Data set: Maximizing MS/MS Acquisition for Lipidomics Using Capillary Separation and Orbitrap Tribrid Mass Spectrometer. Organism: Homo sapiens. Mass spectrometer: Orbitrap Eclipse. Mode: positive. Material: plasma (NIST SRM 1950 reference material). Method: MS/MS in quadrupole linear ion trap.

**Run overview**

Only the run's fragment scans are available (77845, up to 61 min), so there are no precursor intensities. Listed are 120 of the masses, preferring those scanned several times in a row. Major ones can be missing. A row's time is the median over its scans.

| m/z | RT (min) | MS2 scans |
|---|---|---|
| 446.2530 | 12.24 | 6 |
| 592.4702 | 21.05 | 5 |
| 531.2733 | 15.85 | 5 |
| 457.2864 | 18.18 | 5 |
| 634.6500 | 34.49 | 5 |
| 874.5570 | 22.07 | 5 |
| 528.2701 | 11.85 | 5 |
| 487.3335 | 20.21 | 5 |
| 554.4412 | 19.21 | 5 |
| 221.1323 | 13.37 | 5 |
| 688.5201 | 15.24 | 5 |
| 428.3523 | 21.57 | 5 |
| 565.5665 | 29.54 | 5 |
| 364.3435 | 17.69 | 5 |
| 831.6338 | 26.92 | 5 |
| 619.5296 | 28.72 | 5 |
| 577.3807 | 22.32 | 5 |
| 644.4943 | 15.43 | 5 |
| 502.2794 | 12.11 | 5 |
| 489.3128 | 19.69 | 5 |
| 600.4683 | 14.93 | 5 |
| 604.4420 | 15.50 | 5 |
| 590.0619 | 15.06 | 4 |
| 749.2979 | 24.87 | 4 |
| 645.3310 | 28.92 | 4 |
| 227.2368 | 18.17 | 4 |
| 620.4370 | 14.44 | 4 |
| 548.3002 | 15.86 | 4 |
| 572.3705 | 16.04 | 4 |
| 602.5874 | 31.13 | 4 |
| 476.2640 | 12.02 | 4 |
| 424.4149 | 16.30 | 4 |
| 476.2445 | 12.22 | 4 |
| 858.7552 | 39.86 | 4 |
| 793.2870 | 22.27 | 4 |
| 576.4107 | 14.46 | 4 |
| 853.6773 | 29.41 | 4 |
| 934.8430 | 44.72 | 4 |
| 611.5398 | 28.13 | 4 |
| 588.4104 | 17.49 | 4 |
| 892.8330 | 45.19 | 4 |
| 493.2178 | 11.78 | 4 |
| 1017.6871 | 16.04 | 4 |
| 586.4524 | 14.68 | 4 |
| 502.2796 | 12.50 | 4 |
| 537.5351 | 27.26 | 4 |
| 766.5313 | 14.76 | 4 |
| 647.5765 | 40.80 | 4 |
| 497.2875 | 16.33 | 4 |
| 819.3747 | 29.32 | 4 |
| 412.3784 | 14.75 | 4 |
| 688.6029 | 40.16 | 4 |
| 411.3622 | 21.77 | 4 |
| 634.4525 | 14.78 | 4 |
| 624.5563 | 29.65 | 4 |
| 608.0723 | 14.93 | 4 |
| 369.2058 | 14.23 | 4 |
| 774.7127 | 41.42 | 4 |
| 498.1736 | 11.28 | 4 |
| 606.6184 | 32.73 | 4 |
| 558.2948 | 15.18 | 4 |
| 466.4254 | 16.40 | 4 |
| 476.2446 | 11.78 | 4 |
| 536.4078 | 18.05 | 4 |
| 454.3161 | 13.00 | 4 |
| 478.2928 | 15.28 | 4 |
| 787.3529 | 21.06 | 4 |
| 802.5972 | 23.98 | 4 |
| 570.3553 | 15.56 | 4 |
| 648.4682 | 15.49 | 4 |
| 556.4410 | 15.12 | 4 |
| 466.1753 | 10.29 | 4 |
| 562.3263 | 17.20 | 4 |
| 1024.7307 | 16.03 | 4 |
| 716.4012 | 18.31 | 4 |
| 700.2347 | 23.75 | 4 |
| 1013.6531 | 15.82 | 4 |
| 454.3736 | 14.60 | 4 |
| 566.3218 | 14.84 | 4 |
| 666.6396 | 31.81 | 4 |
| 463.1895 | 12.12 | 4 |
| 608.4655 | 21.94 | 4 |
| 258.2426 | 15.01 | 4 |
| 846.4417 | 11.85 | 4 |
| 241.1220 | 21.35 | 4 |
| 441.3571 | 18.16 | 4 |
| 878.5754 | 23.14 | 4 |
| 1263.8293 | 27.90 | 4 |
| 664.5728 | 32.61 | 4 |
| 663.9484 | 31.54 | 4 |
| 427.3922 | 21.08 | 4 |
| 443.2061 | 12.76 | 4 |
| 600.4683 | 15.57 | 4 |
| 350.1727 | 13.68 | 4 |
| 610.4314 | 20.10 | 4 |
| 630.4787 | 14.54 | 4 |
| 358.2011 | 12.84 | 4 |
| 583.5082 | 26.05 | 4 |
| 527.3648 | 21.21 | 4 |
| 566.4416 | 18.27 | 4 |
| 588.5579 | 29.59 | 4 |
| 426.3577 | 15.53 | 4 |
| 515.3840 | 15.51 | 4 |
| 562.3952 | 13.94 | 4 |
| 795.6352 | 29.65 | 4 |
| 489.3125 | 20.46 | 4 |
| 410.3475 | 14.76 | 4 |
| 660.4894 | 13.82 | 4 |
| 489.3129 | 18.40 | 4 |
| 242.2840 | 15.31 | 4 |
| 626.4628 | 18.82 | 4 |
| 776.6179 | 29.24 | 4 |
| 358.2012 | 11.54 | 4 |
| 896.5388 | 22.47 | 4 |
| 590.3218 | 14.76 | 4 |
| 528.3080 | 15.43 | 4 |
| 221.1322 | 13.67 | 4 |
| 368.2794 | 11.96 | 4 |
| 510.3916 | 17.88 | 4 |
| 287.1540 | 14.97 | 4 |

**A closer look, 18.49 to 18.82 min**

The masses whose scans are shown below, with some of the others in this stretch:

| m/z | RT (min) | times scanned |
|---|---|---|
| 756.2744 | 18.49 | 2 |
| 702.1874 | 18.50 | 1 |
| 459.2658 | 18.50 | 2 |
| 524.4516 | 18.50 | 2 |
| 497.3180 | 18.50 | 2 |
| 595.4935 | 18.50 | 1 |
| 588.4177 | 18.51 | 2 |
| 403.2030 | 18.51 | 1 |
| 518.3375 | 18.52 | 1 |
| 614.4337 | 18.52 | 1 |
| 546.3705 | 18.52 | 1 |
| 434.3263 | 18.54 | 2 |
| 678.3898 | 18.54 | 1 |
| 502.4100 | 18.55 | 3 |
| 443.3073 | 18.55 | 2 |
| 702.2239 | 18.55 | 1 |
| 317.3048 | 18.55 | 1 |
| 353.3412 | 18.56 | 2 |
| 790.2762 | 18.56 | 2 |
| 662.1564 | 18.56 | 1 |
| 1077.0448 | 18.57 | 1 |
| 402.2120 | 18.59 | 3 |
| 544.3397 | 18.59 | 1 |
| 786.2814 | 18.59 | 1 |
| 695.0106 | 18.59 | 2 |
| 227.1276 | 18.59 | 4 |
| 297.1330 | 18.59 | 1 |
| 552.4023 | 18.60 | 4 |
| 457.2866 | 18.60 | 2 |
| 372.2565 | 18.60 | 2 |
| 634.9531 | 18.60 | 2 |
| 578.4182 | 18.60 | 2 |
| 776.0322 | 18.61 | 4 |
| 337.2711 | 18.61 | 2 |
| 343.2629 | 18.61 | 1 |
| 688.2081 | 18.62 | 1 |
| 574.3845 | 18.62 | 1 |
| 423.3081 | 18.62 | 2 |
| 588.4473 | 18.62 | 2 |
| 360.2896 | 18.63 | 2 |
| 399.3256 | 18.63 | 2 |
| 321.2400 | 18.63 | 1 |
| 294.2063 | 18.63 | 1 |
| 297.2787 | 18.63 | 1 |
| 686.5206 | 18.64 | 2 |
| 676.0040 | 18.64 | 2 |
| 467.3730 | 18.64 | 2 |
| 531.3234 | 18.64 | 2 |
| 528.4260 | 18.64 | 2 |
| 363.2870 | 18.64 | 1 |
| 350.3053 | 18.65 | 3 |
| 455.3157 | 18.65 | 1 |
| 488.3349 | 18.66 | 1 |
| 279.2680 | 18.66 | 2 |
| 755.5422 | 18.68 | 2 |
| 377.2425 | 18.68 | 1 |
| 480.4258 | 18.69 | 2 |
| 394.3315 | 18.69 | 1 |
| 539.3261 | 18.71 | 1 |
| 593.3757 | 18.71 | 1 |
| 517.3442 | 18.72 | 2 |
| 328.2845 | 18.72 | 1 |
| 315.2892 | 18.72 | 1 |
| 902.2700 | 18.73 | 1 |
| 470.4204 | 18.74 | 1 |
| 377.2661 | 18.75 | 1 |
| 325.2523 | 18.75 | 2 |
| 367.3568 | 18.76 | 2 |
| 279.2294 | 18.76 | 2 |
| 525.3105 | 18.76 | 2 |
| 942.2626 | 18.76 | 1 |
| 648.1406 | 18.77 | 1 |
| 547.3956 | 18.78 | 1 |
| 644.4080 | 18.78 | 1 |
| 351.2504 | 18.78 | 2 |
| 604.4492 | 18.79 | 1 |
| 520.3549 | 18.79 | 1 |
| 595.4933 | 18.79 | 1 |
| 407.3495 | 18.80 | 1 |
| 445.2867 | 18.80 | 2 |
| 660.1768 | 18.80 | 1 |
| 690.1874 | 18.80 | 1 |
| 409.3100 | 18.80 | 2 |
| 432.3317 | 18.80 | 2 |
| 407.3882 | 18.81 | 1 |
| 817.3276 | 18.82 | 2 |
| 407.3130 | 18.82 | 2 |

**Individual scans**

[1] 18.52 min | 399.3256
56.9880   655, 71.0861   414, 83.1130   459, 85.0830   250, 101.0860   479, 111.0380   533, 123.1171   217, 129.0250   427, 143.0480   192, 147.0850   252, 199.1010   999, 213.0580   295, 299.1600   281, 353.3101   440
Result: Best ion formula, uncertain: C27H43O2+. Some main peaks are unassigned, so the spectrum may be mixed.

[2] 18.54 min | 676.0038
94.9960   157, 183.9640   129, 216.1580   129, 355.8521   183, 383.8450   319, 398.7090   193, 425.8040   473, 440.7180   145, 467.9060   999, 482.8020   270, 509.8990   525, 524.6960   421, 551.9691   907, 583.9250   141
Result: Likely inorganic or metal-containing ion. Estimated probability 0.65.

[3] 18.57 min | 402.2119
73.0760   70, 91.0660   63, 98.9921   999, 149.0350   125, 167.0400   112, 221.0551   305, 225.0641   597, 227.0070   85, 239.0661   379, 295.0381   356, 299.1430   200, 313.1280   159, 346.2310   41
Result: Likely siloxane background ion. This scan alone may not settle the call. Estimated probability 0.93.

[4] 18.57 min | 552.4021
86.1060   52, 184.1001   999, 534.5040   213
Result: Composition C28H59NO7P+; not identified further. Estimated probability 0.98. Class: Glycerophospholipids. This scan alone may not settle the call.

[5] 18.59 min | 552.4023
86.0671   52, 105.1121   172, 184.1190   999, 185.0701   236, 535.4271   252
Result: Composition C28H59NO7P+; not identified further. This scan alone may not settle the call. Some main peaks are unassigned, so the spectrum may be mixed.

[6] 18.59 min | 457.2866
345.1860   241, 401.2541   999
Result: Best ion formula, uncertain: C28H42O3P+. This scan alone may not settle the call. Some main peaks are unassigned, so the spectrum may be mixed.

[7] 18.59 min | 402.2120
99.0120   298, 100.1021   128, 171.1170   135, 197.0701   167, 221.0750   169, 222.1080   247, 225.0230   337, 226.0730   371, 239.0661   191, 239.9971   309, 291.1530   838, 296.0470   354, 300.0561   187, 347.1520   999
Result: Likely siloxane background ion. This scan alone may not settle the call. Estimated probability 0.93.

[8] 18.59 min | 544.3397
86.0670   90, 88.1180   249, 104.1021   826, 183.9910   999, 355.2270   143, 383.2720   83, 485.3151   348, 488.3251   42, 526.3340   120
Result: Tentatively the lipid LPC 20:4 (C28H50NO7P, [M+H]+).

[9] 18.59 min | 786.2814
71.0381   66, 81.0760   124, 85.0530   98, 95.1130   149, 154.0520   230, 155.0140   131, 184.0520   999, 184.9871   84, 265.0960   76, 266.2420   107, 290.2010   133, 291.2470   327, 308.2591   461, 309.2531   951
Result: Best ion formula, uncertain: C35H48NO19+. This scan alone may not settle the call. Some main peaks are unassigned, so the spectrum may be mixed.

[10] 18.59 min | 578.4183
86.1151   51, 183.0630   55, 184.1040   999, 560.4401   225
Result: Composition C30H61NO7P+; not identified further. This scan alone may not settle the call. Some main peaks are unassigned, so the spectrum may be mixed.

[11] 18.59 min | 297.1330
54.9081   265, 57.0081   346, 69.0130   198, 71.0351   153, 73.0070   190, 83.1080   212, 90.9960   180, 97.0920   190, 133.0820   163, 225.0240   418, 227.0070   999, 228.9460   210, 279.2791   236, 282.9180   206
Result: Formula: undetermined. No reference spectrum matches.

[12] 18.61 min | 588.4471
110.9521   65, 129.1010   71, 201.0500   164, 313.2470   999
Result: Composition C32H62NO8+; not identified further. This scan alone may not settle the call. Some main peaks are unassigned, so the spectrum may be mixed.

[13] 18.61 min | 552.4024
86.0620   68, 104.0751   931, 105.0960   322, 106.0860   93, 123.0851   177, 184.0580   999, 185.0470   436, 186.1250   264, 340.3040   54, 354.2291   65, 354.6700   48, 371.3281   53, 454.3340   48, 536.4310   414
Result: Composition C28H59NO7P+; not identified further. This scan alone may not settle the call.

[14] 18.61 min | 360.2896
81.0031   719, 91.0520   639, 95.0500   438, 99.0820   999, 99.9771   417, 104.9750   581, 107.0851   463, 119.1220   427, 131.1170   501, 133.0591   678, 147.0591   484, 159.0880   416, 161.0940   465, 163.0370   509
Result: Formula: undetermined. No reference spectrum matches.

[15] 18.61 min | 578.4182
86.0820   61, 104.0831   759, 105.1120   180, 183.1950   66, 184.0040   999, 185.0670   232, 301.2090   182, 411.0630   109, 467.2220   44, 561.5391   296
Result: Composition C30H61NO7P+; not identified further. This scan alone may not settle the call.

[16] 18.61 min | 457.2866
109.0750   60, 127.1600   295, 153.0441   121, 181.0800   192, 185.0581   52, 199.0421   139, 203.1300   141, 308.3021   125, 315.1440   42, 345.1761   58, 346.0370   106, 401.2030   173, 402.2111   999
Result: Best ion formula, uncertain: C28H42O3P+. This scan alone may not settle the call. Some main peaks are unassigned, so the spectrum may be mixed.

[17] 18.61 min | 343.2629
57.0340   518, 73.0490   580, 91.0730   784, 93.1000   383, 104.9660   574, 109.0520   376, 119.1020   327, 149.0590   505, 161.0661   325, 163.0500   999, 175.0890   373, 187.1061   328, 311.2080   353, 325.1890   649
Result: Formula: undetermined. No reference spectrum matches.

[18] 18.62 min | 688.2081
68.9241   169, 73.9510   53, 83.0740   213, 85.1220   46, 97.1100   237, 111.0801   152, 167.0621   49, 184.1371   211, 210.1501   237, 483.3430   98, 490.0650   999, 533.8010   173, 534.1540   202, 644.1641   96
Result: Best ion formula, uncertain: C29H38NO18+. This scan alone may not settle the call.

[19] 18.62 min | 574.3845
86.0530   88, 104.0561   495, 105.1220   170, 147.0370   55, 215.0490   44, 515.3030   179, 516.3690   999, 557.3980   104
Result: Composition C28H58NNaO7P+; not identified further. Another ion of the same compound would help confirm this. Some main peaks are unassigned, so the spectrum may be mixed.

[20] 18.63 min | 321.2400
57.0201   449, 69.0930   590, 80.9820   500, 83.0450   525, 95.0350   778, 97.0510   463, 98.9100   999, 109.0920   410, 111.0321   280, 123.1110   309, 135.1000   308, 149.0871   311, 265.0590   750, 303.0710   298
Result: Formula: undetermined. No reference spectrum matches.

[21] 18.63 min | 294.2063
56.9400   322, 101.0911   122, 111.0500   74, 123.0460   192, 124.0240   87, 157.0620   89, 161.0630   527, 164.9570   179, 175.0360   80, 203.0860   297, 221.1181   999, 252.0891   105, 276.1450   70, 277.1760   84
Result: Best ion formula, uncertain: C17H28NO3+. Some main peaks are unassigned, so the spectrum may be mixed.

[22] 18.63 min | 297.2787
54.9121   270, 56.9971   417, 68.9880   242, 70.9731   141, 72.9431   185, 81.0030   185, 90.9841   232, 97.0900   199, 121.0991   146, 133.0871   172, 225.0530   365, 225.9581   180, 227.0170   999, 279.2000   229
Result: Best ion formula, uncertain: C19H37O2+. Some main peaks are unassigned, so the spectrum may be mixed.

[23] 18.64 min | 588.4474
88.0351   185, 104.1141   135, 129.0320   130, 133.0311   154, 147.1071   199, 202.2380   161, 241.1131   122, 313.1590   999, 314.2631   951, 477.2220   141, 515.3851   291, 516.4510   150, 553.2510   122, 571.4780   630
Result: Composition C32H62NO8+; not identified further. This scan alone may not settle the call.

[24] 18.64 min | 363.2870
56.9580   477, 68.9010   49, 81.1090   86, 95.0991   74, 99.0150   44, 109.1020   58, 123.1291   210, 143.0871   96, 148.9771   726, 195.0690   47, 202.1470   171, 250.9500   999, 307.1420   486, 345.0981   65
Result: Best ion formula, uncertain: C21H40NaO3+. Another ion of the same compound would help confirm this. Some main peaks are unassigned, so the spectrum may be mixed.

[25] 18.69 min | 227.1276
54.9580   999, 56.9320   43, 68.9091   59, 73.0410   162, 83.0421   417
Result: Composition C12H19O4+; not identified further. This scan alone may not settle the call. Some main peaks are unassigned, so the spectrum may be mixed.

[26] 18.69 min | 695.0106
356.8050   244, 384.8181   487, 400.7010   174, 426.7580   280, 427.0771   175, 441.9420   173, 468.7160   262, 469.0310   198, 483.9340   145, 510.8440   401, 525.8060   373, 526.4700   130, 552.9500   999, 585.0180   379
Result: Likely inorganic or metal-containing ion. Estimated probability 0.65.

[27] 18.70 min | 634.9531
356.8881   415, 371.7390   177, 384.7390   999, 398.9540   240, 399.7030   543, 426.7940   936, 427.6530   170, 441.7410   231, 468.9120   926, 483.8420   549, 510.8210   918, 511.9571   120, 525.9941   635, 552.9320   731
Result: Likely inorganic or metal-containing ion. Estimated probability 0.65.

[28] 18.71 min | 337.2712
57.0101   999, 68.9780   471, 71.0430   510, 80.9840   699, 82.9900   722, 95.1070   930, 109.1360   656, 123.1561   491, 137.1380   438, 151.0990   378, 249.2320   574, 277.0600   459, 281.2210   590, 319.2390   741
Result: Formula: undetermined. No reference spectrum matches.

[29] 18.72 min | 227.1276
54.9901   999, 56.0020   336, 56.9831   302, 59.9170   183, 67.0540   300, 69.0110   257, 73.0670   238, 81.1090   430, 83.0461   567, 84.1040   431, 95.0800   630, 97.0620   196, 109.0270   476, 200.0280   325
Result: Composition C12H19O4+; not identified further. This scan alone may not settle the call. Some main peaks are unassigned, so the spectrum may be mixed.

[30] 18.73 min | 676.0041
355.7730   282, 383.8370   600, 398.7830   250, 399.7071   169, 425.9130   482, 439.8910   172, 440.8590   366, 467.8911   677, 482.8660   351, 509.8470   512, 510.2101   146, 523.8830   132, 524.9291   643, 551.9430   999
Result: Likely inorganic or metal-containing ion. Estimated probability 0.65.

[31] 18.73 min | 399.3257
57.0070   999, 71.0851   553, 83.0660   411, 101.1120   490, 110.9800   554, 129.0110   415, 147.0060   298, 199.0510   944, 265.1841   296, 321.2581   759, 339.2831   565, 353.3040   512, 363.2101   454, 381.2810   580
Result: Best ion formula, uncertain: C27H43O2+. Some main peaks are unassigned, so the spectrum may be mixed.

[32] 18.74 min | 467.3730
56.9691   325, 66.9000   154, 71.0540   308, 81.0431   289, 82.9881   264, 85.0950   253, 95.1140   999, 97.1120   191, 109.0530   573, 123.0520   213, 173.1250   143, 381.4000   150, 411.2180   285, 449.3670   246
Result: Best ion formula, uncertain: C28H51O5+. This scan alone may not settle the call.

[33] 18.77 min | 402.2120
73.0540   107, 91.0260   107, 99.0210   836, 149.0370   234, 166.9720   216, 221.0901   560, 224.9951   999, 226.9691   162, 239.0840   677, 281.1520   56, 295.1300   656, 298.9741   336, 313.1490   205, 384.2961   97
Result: Likely siloxane background ion. This scan alone may not settle the call. Estimated probability 0.93.

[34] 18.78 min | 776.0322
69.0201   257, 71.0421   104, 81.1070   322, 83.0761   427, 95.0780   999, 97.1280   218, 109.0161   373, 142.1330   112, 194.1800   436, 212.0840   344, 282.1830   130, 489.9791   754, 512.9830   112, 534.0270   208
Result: Formula: undetermined. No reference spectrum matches.

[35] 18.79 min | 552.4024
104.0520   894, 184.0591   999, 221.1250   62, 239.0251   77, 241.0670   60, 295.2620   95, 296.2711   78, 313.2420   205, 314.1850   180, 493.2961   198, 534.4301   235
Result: Composition C28H59NO7P+; not identified further. This scan alone may not settle the call.

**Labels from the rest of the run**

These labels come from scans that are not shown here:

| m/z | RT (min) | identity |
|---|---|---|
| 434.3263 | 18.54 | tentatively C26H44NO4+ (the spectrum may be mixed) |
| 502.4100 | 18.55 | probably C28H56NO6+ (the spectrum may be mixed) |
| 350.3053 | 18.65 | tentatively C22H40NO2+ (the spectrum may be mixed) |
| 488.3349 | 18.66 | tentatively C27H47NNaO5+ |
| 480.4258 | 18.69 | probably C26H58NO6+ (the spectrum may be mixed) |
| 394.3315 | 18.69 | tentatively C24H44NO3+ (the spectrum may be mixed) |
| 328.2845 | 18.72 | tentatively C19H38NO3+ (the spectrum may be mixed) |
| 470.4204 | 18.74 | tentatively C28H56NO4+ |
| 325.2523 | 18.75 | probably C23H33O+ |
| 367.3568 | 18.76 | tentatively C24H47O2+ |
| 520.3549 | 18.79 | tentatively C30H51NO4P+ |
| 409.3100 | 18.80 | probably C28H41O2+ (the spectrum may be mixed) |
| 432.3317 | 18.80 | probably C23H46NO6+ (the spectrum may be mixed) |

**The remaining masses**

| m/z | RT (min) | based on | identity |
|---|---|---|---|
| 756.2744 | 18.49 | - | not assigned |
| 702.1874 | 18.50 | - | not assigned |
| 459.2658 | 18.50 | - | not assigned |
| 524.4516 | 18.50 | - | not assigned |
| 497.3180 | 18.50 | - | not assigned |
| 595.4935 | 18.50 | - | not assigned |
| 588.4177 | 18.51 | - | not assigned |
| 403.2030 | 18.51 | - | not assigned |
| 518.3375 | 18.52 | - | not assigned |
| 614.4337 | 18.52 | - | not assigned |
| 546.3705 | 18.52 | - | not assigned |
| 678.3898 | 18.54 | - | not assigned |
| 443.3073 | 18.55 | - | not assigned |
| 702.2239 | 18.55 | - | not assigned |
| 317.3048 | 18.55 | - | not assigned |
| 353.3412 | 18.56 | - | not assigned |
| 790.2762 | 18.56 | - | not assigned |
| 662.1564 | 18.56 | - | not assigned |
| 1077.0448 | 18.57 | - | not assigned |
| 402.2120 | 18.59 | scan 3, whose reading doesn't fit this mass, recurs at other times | not assigned (perhaps background, or a peak's tail) |
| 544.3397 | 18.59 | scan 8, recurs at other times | tentatively LPC 20:4, C28H50NO7P [M+H]+ (perhaps background, or a peak's tail) |
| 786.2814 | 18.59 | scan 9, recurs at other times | tentatively C35H48NO19+ (the spectrum may be mixed) (perhaps background, or a peak's tail) |
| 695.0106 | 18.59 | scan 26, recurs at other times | probably an inorganic or metal-containing ion (perhaps background, or a peak's tail) |
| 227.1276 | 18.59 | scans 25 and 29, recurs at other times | probably C12H19O4+ (the spectrum may be mixed) (perhaps background, or a peak's tail) |
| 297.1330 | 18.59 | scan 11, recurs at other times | not assigned (perhaps background, or a peak's tail) |
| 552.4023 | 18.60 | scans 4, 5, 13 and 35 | probably C28H59NO7P+ |
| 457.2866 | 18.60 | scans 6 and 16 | tentatively C28H42O3P+ (the spectrum may be mixed) |
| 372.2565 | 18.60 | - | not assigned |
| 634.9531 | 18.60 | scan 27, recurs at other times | probably an inorganic or metal-containing ion (perhaps background, or a peak's tail) |
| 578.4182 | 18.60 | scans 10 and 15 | probably C30H61NO7P+ (the spectrum may be mixed) |
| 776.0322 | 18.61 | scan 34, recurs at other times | not assigned (perhaps background, or a peak's tail) |
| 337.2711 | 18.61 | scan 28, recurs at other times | not assigned (perhaps background, or a peak's tail) |
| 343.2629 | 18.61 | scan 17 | not assigned |
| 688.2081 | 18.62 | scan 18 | tentatively C29H38NO18+ |
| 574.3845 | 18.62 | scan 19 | probably C28H58NNaO7P+ (the spectrum may be mixed) |
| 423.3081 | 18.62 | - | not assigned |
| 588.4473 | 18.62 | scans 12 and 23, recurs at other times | probably C32H62NO8+ (the spectrum may be mixed) (perhaps background, or a peak's tail) |
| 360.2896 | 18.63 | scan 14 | not assigned |
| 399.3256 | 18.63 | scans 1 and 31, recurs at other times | tentatively C27H43O2+ (the spectrum may be mixed) (perhaps background, or a peak's tail) |
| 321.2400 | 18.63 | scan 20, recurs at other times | not assigned (perhaps background, or a peak's tail) |
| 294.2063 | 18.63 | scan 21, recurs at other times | tentatively C17H28NO3+ (the spectrum may be mixed) (perhaps background, or a peak's tail) |
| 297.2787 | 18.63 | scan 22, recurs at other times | tentatively C19H37O2+ (the spectrum may be mixed) (perhaps background, or a peak's tail) |
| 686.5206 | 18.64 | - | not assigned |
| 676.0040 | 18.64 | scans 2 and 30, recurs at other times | probably an inorganic or metal-containing ion (perhaps background, or a peak's tail) |
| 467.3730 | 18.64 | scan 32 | tentatively C28H51O5+ |
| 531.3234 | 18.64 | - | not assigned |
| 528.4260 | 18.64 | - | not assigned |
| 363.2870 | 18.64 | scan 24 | tentatively C21H40NaO3+ (the spectrum may be mixed) |
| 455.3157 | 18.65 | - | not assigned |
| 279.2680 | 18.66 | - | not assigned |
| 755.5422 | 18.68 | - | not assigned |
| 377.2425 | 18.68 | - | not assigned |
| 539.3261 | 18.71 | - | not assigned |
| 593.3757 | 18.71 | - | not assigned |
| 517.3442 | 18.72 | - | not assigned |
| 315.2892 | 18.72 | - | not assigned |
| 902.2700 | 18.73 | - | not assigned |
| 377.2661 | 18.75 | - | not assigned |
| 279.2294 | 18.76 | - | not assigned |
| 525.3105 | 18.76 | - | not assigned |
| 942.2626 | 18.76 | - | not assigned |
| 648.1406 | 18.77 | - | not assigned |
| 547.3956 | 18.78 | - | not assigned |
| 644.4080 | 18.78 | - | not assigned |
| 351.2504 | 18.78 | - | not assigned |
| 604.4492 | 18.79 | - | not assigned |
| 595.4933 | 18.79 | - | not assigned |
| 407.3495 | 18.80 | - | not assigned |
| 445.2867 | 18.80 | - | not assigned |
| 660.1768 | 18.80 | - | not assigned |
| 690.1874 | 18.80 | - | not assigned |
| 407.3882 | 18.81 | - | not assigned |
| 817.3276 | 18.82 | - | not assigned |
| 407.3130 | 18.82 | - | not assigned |